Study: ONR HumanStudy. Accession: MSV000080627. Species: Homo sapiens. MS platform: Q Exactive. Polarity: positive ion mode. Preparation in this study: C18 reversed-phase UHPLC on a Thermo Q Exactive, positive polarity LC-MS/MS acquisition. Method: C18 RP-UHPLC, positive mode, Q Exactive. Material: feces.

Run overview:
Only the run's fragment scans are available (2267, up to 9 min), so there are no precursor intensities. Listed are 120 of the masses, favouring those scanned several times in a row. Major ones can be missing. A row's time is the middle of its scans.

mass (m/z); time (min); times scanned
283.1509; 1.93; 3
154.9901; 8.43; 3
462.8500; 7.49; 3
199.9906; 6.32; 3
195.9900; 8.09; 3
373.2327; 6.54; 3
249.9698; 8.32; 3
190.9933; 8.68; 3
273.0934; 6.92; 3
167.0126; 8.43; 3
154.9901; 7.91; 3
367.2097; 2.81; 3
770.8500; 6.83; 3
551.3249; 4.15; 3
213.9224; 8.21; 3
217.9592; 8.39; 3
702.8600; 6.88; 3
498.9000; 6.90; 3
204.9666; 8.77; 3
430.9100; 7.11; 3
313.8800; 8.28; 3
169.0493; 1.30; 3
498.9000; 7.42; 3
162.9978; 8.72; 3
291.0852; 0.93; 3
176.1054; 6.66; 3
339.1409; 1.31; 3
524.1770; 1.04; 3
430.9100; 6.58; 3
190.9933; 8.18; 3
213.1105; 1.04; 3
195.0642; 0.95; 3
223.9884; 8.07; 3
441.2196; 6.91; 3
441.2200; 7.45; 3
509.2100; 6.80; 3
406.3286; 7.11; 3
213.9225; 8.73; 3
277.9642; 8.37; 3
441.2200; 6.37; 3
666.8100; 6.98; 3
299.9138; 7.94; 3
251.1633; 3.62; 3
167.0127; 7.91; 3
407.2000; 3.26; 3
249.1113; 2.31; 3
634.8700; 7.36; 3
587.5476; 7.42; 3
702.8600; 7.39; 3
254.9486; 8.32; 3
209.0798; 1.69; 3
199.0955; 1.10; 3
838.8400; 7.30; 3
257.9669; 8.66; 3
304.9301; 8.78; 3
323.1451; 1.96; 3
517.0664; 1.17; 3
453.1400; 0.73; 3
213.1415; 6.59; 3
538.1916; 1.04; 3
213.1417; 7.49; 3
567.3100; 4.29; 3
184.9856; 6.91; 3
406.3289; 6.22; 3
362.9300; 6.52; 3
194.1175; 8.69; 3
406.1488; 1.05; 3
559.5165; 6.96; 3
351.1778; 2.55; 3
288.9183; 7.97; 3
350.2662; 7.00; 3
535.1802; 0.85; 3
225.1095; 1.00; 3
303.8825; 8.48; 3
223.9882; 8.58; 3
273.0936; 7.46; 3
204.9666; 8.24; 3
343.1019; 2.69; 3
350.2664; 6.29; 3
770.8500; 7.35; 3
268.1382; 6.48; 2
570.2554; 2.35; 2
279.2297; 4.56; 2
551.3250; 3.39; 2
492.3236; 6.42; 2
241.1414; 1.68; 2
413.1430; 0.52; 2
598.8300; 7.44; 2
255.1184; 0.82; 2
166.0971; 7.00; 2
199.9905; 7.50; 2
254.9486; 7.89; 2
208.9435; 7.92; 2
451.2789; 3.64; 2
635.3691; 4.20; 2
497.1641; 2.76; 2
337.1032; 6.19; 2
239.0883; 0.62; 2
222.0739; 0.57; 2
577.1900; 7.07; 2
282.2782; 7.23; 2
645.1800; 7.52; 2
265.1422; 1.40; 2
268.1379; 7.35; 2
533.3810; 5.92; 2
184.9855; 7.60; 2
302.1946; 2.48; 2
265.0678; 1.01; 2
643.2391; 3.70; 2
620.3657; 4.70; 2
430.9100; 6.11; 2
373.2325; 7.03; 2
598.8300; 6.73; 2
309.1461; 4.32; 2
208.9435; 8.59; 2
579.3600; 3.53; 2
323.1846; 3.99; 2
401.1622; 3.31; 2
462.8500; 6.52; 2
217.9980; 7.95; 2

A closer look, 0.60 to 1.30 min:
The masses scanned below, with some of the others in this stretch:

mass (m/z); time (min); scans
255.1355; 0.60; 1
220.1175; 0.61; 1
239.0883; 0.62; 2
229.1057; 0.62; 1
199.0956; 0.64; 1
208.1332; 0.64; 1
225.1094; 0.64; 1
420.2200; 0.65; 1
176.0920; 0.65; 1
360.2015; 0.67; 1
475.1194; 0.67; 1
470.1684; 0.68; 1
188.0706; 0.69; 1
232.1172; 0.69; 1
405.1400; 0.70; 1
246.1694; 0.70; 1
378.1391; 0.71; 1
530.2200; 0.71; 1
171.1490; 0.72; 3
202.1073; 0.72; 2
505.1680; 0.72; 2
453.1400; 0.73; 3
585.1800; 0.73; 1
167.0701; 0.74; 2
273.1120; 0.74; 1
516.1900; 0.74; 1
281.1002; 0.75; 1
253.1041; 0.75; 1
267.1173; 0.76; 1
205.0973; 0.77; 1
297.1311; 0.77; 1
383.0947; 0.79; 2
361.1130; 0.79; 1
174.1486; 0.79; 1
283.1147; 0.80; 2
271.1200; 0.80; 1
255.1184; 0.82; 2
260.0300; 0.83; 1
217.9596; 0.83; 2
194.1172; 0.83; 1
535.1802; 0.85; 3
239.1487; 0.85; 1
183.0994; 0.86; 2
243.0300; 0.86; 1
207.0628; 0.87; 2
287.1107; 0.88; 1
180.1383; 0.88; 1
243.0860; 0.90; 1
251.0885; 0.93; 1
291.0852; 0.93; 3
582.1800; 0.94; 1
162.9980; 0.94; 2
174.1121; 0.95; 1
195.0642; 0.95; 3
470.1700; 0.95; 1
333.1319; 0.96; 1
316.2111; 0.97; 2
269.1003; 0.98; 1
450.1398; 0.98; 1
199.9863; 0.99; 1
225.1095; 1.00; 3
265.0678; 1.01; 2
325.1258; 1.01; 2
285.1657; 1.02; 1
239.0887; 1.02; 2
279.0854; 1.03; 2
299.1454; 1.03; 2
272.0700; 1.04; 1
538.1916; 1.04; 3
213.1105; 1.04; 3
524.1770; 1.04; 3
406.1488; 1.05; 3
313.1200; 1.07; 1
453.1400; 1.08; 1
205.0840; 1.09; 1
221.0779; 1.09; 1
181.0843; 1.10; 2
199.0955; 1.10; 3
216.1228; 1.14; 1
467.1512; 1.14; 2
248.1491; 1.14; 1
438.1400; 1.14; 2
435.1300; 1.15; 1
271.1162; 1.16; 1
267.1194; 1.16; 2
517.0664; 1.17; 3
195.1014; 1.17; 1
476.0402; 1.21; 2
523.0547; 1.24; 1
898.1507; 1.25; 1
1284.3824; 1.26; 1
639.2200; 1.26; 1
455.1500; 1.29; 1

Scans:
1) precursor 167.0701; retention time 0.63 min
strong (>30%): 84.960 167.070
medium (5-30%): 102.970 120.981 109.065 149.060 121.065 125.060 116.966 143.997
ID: Likely formula C9H10O3 ([M+H]+, ion C9H11O3+). Some main peaks are unassigned, so the spectrum may be mixed.

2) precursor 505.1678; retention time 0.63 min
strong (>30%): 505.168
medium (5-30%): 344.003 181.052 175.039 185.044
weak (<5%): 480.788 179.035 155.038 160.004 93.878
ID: Best ion formula, uncertain: C23H30NaO11+. A better scan would help confirm this.

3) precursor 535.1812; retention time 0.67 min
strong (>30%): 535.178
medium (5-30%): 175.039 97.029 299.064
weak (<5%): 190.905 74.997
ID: Best ion formula, uncertain: C24H32NaO12+. A better scan would help confirm this. Estimated probability 0.74.
Fragment ions:
97.029 = C5H5O2+
175.039 = C10H7O3+
535.178 = C24H32NaO12+ precursor

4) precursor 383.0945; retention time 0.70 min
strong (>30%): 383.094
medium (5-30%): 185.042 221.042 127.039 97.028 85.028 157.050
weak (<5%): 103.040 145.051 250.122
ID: Likely Benzoic acid + 1O, 2MeO, O-Hex, COc1cc(C(=O)OC2OC(CO)C(O)C(O)C2O)cc(OC)c1O or a close isomer (C15H20O10, [M+Na]+). Estimated probability 0.78.
Possible structures for C15H20O10 [M+Na]+ (probability):
Benzoic acid + 1O, 2MeO, O-Hex, COc1cc(C(=O)OC2OC(CO)C(O)C(O)C2O)cc(OC)c1O: 0.13
Glucosyringic acid, COc1cc(C(=O)O)cc(OC)c1OC1OC(CO)C(O)C(O)C1O: 0.04
other: 0.83
Fragment ions:
85.028 = C4H5O2+
97.028 = C5H5O2+
103.040 = C4H7O3+
127.039 = C6H7O3+
157.050 = C7H9O4+
185.042 = C6H10NaO5+ loss of C9H10O5
221.042 = C9H10NaO5+ loss of C6H10O5
383.094 = C15H20NaO10+ precursor

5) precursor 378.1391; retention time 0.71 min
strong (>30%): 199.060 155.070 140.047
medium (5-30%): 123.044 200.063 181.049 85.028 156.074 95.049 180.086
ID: Comes out with scan 4, and the two masses fit one molecule, C15H20O10, as [M+Na]+ there and [M+NH4]+ here. Going by this scan only: Glucosyringic acid, COc1cc(C(=O)O)cc(OC)c1OC1OC(CO)C(O)C(O)C1O or a close isomer (C15H20O10, [M+NH4]+). Estimated probability 0.94.
Possible structures for C15H20O10 [M+NH4]+ (probability):
Glucosyringic acid, COc1cc(C(=O)O)cc(OC)c1OC1OC(CO)C(O)C(O)C1O: 0.40
Benzoic acid + 1O, 2MeO, O-Hex, COc1cc(C(=O)OC2OC(CO)C(O)C(O)C2O)cc(OC)c1O: 0.12
other: 0.48
Fragment ions:
85.028 = C4H5O2+
95.049 = C6H7O+
123.044 = C7H7O2+
155.070 = C8H11O3+
180.086 = C6H14NO5+ loss of C9H10O5
181.049 = C9H9O4+ loss of C6H15NO6
199.060 = C9H11O5+ loss of C6H13NO5

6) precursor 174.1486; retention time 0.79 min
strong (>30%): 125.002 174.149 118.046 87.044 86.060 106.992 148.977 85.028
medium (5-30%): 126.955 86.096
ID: Likely formula C9H19NO2 ([M+H]+, ion C9H20NO2+). Some main peaks are unassigned, so the spectrum may be mixed.

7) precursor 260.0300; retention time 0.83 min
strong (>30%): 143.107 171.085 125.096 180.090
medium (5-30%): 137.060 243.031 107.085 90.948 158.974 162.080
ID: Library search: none. Formula: undetermined. Small ions: 107.085 C8H11+.

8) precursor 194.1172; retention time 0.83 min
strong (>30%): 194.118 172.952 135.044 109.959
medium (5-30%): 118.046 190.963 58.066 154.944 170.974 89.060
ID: Likely formula C11H15NO2 ([M+H]+, ion C11H16NO2+). Some main peaks are unassigned, so the spectrum may be mixed.

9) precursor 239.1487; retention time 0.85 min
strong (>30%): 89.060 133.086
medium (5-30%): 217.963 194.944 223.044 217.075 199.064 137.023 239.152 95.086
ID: Likely formula C10H22O6 ([M+H]+, ion C10H23O6+). Estimated probability 0.84.
Possible structures for C10H22O6 [M+H]+ (probability):
pentaethylene glycol, OCCOCCOCCOCCOCCO: 0.43
other: 0.57
Fragment ions:
89.060 = C4H9O2+ loss of C6H14O4
95.086 = C7H11+
133.086 = C6H13O3+ loss of C4H10O3

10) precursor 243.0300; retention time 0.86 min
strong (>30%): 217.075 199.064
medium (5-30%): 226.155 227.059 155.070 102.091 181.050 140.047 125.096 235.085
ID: Probably not a sample metabolite as such: iron adduct ion, FeC7H13N3O3+. Estimated probability 0.73.

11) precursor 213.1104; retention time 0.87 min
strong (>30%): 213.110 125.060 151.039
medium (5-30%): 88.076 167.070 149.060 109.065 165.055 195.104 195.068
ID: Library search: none. Formula: undetermined. Small ions: 88.076 C4H10NO+.

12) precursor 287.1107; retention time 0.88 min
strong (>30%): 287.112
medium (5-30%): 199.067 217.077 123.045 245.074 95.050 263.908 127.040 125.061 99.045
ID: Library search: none. Formula: undetermined. Small ions: 125.061 C7H9O2+, 123.045 C7H7O2+, 95.050 C6H7O+.

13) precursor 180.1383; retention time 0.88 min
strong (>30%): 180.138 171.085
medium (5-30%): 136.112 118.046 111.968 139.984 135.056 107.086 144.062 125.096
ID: Best ion formula, uncertain: C11H18NO+.

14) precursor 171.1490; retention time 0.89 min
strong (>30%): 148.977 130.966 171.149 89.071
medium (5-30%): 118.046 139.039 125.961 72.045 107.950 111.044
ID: Best ion formula, uncertain: C9H19N2O+. Some main peaks are unassigned, so the spectrum may be mixed.

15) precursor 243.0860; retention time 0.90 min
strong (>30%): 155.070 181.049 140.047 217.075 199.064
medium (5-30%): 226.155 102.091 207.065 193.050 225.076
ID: Tentatively 2,3-dihydroxy-1-(4-hydroxy-3,5-dimethoxyphenyl)propan-1-one, COc1cc(C(=O)C(O)CO)cc(OC)c1O (C11H14O6, [M+H]+). Estimated probability 0.55.
Possible structures for C11H14O6 [M+H]+ (probability):
2,3-dihydroxy-1-(4-hydroxy-3,5-dimethoxyphenyl)propan-1-one, COc1cc(C(=O)C(O)CO)cc(OC)c1O: 0.55
methyl 2-hydroxy-2-(4-hydroxy-3,5-dimethoxyphenyl)acetate, COC(=O)C(O)c1cc(OC)c(O)c(OC)c1: 0.04
syringylglycerol, COc1cc(C(=O)OCCO)cc(OC)c1O: 0.03
other: 0.38
Fragment ions:
155.070 = C8H11O3+ loss of C3H4O3
181.049 = C9H9O4+ loss of C2H6O2
193.050 = C10H9O4+
207.065 = C11H11O4+ loss of 2 H2O
225.076 = C11H13O5+ loss of H2O

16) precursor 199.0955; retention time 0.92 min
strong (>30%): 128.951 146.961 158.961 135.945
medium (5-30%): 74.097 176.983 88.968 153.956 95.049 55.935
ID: Composition C10H15O4+; not identified further. A better scan would help confirm this. Some main peaks are unassigned, so the spectrum may be mixed.

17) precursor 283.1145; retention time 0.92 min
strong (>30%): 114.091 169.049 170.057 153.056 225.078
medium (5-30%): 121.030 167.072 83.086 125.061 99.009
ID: Elutes with scan 9, and together they fit one molecule, C10H22O6, as [M+H]+ there and [M+2Na-H]+ here. Going by this scan only: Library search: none. Formula: undetermined. Small ions: 125.061 C7H9O2+, 99.009 C4H3O3+, 83.086 C6H11+.

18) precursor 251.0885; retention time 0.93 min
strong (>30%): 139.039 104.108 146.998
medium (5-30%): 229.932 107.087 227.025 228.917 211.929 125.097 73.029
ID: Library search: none. Formula: undetermined. Small ions: 107.087 C8H11+, 73.029 C3H5O2+.

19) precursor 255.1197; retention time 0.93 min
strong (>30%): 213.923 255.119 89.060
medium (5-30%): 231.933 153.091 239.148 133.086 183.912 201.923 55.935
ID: Best ion formula, uncertain: C11H20NaO5+. The call may need more than this one scan. Some main peaks are unassigned, so the spectrum may be mixed.

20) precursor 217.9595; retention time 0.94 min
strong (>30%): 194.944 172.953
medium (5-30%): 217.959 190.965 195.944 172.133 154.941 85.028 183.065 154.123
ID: Probably not a sample metabolite as such: iron adduct ion, FeC8H6N2S+. Estimated probability 0.87.

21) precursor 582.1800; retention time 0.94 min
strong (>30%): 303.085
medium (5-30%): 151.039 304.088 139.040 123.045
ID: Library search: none. Ranked ion formulas (unconfirmed): C26H32NO14+, score 0.51. If right, neutral C26H28O14, [M+NH4]+. If C26H32NO14+: assigned product ions: 303.085 C16H15O6+, 151.039 C8H7O3+, 123.045 C7H7O2+.

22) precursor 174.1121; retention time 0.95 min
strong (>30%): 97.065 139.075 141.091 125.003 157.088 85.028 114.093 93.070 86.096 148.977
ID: Likely formula C8H15NO3 ([M+H]+, ion C8H16NO3+).

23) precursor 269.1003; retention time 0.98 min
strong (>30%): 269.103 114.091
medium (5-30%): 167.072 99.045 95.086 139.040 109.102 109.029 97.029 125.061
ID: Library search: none. Formula: undetermined. Small ions: 125.061 C7H9O2+, 109.102 C8H13+, 109.029 C6H5O2+, 99.045 C5H7O2+, 95.086 C7H11+.

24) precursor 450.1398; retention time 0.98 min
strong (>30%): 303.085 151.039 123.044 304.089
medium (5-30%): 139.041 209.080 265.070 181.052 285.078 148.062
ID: Best ion formula, uncertain: C21H24NO10+. Estimated probability 0.52.
Possible structures for C21H23NO10 [M+H]+ (probability):
O=C(O)CCC(NCc1c(O)cc(O)c2c1OC(c1ccc(O)c(O)c1)C(O)C2)C(=O)O (in silico): 0.14
other: 0.86
Fragment ions:
123.044 = C7H7O2+
148.062 = C5H10NO4+
151.039 = C8H7O3+
209.080 = C11H13O4+
265.070 = C13H13O6+ loss of C8H11NO4
303.085 = C16H15O6+ loss of C5H9NO4

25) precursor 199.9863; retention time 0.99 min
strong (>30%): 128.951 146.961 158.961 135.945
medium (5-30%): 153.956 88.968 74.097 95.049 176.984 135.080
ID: Probably not a sample metabolite as such: iron adduct ion, FeC5H8N2O3+. A better scan would help confirm this. Estimated probability 0.87.

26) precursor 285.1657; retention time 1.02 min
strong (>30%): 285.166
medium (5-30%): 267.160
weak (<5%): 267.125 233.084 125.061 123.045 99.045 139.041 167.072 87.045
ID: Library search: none. Formula: undetermined. Small ions: 123.045 C7H7O2+, 99.045 C5H7O2+, 87.045 C4H7O2+.

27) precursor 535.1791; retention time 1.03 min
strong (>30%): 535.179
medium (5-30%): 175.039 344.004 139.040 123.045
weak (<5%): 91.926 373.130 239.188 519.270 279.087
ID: Best ion formula, uncertain: C24H32NaO12+. A better scan would help confirm this. Estimated probability 0.83.
Fragment ions:
123.045 = C7H7O2+
175.039 = C10H7O3+
279.087 = C14H15O6+
373.130 = C20H21O7+
535.179 = C24H32NaO12+ precursor

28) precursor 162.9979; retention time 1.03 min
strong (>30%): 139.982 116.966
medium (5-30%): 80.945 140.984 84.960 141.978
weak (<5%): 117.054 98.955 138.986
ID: Reads as inorganic or metal-containing ion. Estimated probability 0.80.

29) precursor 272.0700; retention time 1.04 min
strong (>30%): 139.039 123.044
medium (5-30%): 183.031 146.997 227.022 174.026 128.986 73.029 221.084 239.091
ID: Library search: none. Formula: undetermined. Small ions: 73.029 C3H5O2+.

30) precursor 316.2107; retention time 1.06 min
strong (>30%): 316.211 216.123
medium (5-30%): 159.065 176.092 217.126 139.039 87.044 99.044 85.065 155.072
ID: Tentatively COC(=O)CCC(=O)OCCN1C(C)(C)CC(O)CC1(C)C (C16H29NO5, [M+H]+). Estimated probability 0.62.
Possible structures for C16H29NO5 [M+H]+ (probability):
COC(=O)CCC(=O)OCCN1C(C)(C)CC(O)CC1(C)C: 0.62
C=C(CC(=O)OC)OOCCN1C(C)(C)CC(O)CC1(C)C: 0.06
COC(=O)CCC(=O)OCCN1C(C)(C)CCC(O)C1(C)C: 0.03
other: 0.29
Fragment ions:
85.065 = C5H9O+
87.044 = C4H7O2+
99.044 = C5H7O2+
139.039 = C7H7O3+
159.065 = C7H11O4+ loss of C9H19NO
176.092 = C7H14NO4+ loss of C9H16O
216.123 = C10H18NO4+ loss of C6H12O
316.211 = C16H30NO5+ precursor

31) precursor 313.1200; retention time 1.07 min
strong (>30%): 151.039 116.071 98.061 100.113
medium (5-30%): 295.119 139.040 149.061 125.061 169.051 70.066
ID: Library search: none. Formula: undetermined. Small ions: 125.061 C7H9O2+, 116.071 C5H10NO2+, 100.113 C6H14N+, 98.061 C5H8NO+, 70.066 C4H8N+.

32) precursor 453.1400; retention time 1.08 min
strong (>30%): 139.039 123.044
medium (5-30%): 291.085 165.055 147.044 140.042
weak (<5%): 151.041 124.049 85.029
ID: [M+H]+ of C21H24O11; a weak lead is Catechin 7-O-glucopyranoside, OCC1OC(Oc2cc(O)c3c(c2)OC(c2ccc(O)c(O)c2)C(O)C3)C(O)C(O)C1O or something close to it. Estimated probability 0.50.
Fragment ions:
85.029 = C4H5O2+
123.044 = C7H7O2+
139.039 = C7H7O3+
147.044 = C9H7O2+
165.055 = C9H9O3+
291.085 = C15H15O6+ loss of C6H10O5

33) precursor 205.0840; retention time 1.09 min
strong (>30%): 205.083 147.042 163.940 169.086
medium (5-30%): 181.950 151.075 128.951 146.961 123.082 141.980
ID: Best ion formula, uncertain: C10H14NaO3+.

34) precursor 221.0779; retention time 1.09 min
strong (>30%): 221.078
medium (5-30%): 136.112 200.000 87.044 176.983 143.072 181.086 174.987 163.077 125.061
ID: Likely formula C10H14O4 ([M+Na]+, ion C10H14NaO4+).

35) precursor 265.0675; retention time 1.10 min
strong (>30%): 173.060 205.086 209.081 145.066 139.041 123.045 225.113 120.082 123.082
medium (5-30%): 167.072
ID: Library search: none. Formula: undetermined.

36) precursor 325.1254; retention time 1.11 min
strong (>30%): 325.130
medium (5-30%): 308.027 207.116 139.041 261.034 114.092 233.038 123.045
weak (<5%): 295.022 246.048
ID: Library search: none. Formula: undetermined. Small ions: 123.045 C7H7O2+, 114.092 C6H12NO+.

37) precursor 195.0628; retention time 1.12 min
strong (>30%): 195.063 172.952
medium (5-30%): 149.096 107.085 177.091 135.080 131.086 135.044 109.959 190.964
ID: Best ion formula, uncertain: C8H12NaO4+. Another ion of the same compound would help confirm this.

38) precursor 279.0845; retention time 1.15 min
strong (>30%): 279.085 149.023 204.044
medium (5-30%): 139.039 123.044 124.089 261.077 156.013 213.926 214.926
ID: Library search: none. Formula: undetermined.

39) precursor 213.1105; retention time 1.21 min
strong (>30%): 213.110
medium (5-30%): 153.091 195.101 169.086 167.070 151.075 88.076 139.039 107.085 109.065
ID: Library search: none. Formula: undetermined. Precursor loses H2O to 195.101. Small ions: 107.085 C8H11+, 88.076 C4H10NO+.

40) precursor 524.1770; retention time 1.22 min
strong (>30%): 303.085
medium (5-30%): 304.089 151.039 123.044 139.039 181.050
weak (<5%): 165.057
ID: Likely formula C24H26O12 ([M+NH4]+, ion C24H30NO12+). Estimated probability 0.90.
Fragment ions:
123.044 = C7H7O2+
139.039 = C7H7O3+
151.039 = C8H7O3+
181.050 = C9H9O4+
303.085 = C16H15O6+

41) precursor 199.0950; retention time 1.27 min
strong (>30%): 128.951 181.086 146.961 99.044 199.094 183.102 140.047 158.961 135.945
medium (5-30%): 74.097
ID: Elutes with scan 34, and the two masses fit one molecule, C10H14O4, as [M+Na]+ there and [M+H]+ here. From this scan alone: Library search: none. Formula: undetermined.

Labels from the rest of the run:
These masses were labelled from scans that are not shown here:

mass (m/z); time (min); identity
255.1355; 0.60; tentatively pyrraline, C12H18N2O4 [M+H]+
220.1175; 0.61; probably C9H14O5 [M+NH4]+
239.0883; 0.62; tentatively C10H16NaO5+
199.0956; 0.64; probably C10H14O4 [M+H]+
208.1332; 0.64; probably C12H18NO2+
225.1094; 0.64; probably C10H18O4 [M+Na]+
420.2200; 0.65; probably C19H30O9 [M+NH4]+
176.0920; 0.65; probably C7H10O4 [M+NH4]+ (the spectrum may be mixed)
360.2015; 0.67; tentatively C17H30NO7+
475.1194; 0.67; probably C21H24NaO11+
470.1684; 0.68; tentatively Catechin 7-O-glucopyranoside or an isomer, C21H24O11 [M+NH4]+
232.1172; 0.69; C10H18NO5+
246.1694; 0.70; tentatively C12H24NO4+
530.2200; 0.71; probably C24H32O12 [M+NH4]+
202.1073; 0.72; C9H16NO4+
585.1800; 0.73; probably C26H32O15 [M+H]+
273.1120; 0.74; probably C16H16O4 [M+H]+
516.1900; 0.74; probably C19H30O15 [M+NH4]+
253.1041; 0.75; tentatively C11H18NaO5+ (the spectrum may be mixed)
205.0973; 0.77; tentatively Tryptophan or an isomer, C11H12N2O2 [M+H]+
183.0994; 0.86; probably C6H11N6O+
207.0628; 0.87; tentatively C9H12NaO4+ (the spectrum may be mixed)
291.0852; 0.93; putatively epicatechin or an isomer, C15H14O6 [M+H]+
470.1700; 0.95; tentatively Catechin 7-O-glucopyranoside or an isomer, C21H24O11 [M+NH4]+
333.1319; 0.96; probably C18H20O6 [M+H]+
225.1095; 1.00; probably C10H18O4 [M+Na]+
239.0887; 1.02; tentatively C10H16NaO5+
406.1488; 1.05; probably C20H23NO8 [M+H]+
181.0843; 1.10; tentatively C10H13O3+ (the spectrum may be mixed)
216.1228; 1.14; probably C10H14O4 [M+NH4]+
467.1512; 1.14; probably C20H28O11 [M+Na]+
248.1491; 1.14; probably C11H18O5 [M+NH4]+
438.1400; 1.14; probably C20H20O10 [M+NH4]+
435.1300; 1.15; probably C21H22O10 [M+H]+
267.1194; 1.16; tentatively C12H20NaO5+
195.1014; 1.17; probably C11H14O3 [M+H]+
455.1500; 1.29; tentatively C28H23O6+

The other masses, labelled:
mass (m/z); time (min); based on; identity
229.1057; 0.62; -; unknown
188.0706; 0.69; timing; probably [M+H-NH3]+ of the molecule that gives 205.0973 (tentatively Tryptophan or an isomer)
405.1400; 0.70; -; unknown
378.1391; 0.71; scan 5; Glucosyringic acid or an isomer, C15H20O10 [M+NH4]+
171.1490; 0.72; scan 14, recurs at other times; tentatively C9H19N2O+ (the spectrum may be mixed) (perhaps background, or a peak's tail)
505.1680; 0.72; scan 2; tentatively C23H30NaO11+
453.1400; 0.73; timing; probably [M+H]+ of the molecule that gives 470.1684 (tentatively Catechin 7-O-glucopyranoside or an isomer)
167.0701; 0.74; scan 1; probably C9H10O3 [M+H]+ (the spectrum may be mixed)
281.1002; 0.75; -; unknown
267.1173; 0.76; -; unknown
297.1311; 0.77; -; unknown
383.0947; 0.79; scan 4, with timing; likely Benzoic acid + 1O, 2MeO, O-Hex or an isomer, C15H20O10 [M+Na]+, though it may just be [M+Na]+ of the molecule that gives 378.1391 (Glucosyringic acid or an isomer)
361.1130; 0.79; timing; probably [M+H]+ of the molecule that gives 378.1391 (Glucosyringic acid or an isomer)
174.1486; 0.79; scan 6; probably C9H19NO2 [M+H]+ (the spectrum may be mixed)
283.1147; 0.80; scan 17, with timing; probably [M+2Na-H]+ of the molecule that gives 239.1487 (C10H22O6)
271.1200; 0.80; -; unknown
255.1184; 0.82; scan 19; tentatively C11H20NaO5+ (the spectrum may be mixed)
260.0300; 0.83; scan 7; unknown
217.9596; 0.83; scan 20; probably an iron adduct ion
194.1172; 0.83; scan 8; probably C11H15NO2 [M+H]+ (the spectrum may be mixed)
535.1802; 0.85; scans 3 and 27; tentatively C24H32NaO12+
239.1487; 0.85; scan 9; probably C10H22O6 [M+H]+
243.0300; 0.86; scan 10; probably an iron adduct ion
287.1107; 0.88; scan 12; unknown
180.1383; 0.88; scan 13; tentatively C11H18NO+
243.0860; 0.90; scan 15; tentatively 2,3-dihydroxy-1-(4-hydroxy-3,5-dimethoxyphenyl)propan-1-one, C11H14O6 [M+H]+
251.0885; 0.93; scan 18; unknown
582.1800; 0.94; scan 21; unknown
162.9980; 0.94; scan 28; probably an inorganic or metal-containing ion
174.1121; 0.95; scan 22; probably C8H15NO3 [M+H]+
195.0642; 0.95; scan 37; tentatively C8H12NaO4+
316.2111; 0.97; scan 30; tentatively COC(=O)CCC(=O)OCCN1C(C)(C)CC(O)CC1(C)C, C16H29NO5 [M+H]+, usually a lab contaminant
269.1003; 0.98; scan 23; unknown
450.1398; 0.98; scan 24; tentatively C21H24NO10+
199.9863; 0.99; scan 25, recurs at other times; probably an iron adduct ion (perhaps background, or a peak's tail)
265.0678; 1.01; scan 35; unknown
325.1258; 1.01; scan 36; unknown
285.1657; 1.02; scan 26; unknown
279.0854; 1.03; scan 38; unknown
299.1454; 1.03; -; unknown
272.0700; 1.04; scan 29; unknown
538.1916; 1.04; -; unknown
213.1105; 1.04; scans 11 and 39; unknown
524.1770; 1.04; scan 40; probably C24H26O12 [M+NH4]+
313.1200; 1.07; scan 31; unknown
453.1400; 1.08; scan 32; tentatively Catechin 7-O-glucopyranoside or an isomer, C21H24O11 [M+H]+
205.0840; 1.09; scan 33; tentatively C10H14NaO3+
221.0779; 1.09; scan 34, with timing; probably [M+Na]+ of the molecule that gives 216.1228 (C10H14O4)
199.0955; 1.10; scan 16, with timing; probably [M+H]+ of the molecule that gives 216.1228 (C10H14O4)
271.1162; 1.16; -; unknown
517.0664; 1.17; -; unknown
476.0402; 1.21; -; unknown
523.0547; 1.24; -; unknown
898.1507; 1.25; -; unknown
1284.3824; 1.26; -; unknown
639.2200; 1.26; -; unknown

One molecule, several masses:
- At 0.68 min, 2 masses probably come from one molecule, tentatively Catechin 7-O-glucopyranoside or an isomer (C21H24O11): 470.1684 [M+NH4]+ and 453.1400 [M+H]+.
- At 0.71 min, 2 masses probably come from one molecule, Glucosyringic acid or an isomer (C15H20O10): 378.1391 [M+NH4]+ and 361.1130 [M+H]+.
- At 0.77 min, 2 masses probably come from one molecule, tentatively Tryptophan or an isomer (C11H12N2O2): 205.0973 [M+H]+ and 188.0706 [M+H-NH3]+.
- At 0.85 min, 2 masses probably come from one molecule, C10H22O6: 239.1487 [M+H]+ and 283.1147 [M+2Na-H]+.
- At 1.14 min, 3 masses probably come from one molecule, C10H14O4: 216.1228 [M+NH4]+, 199.0955 [M+H]+ and 221.0779 [M+Na]+.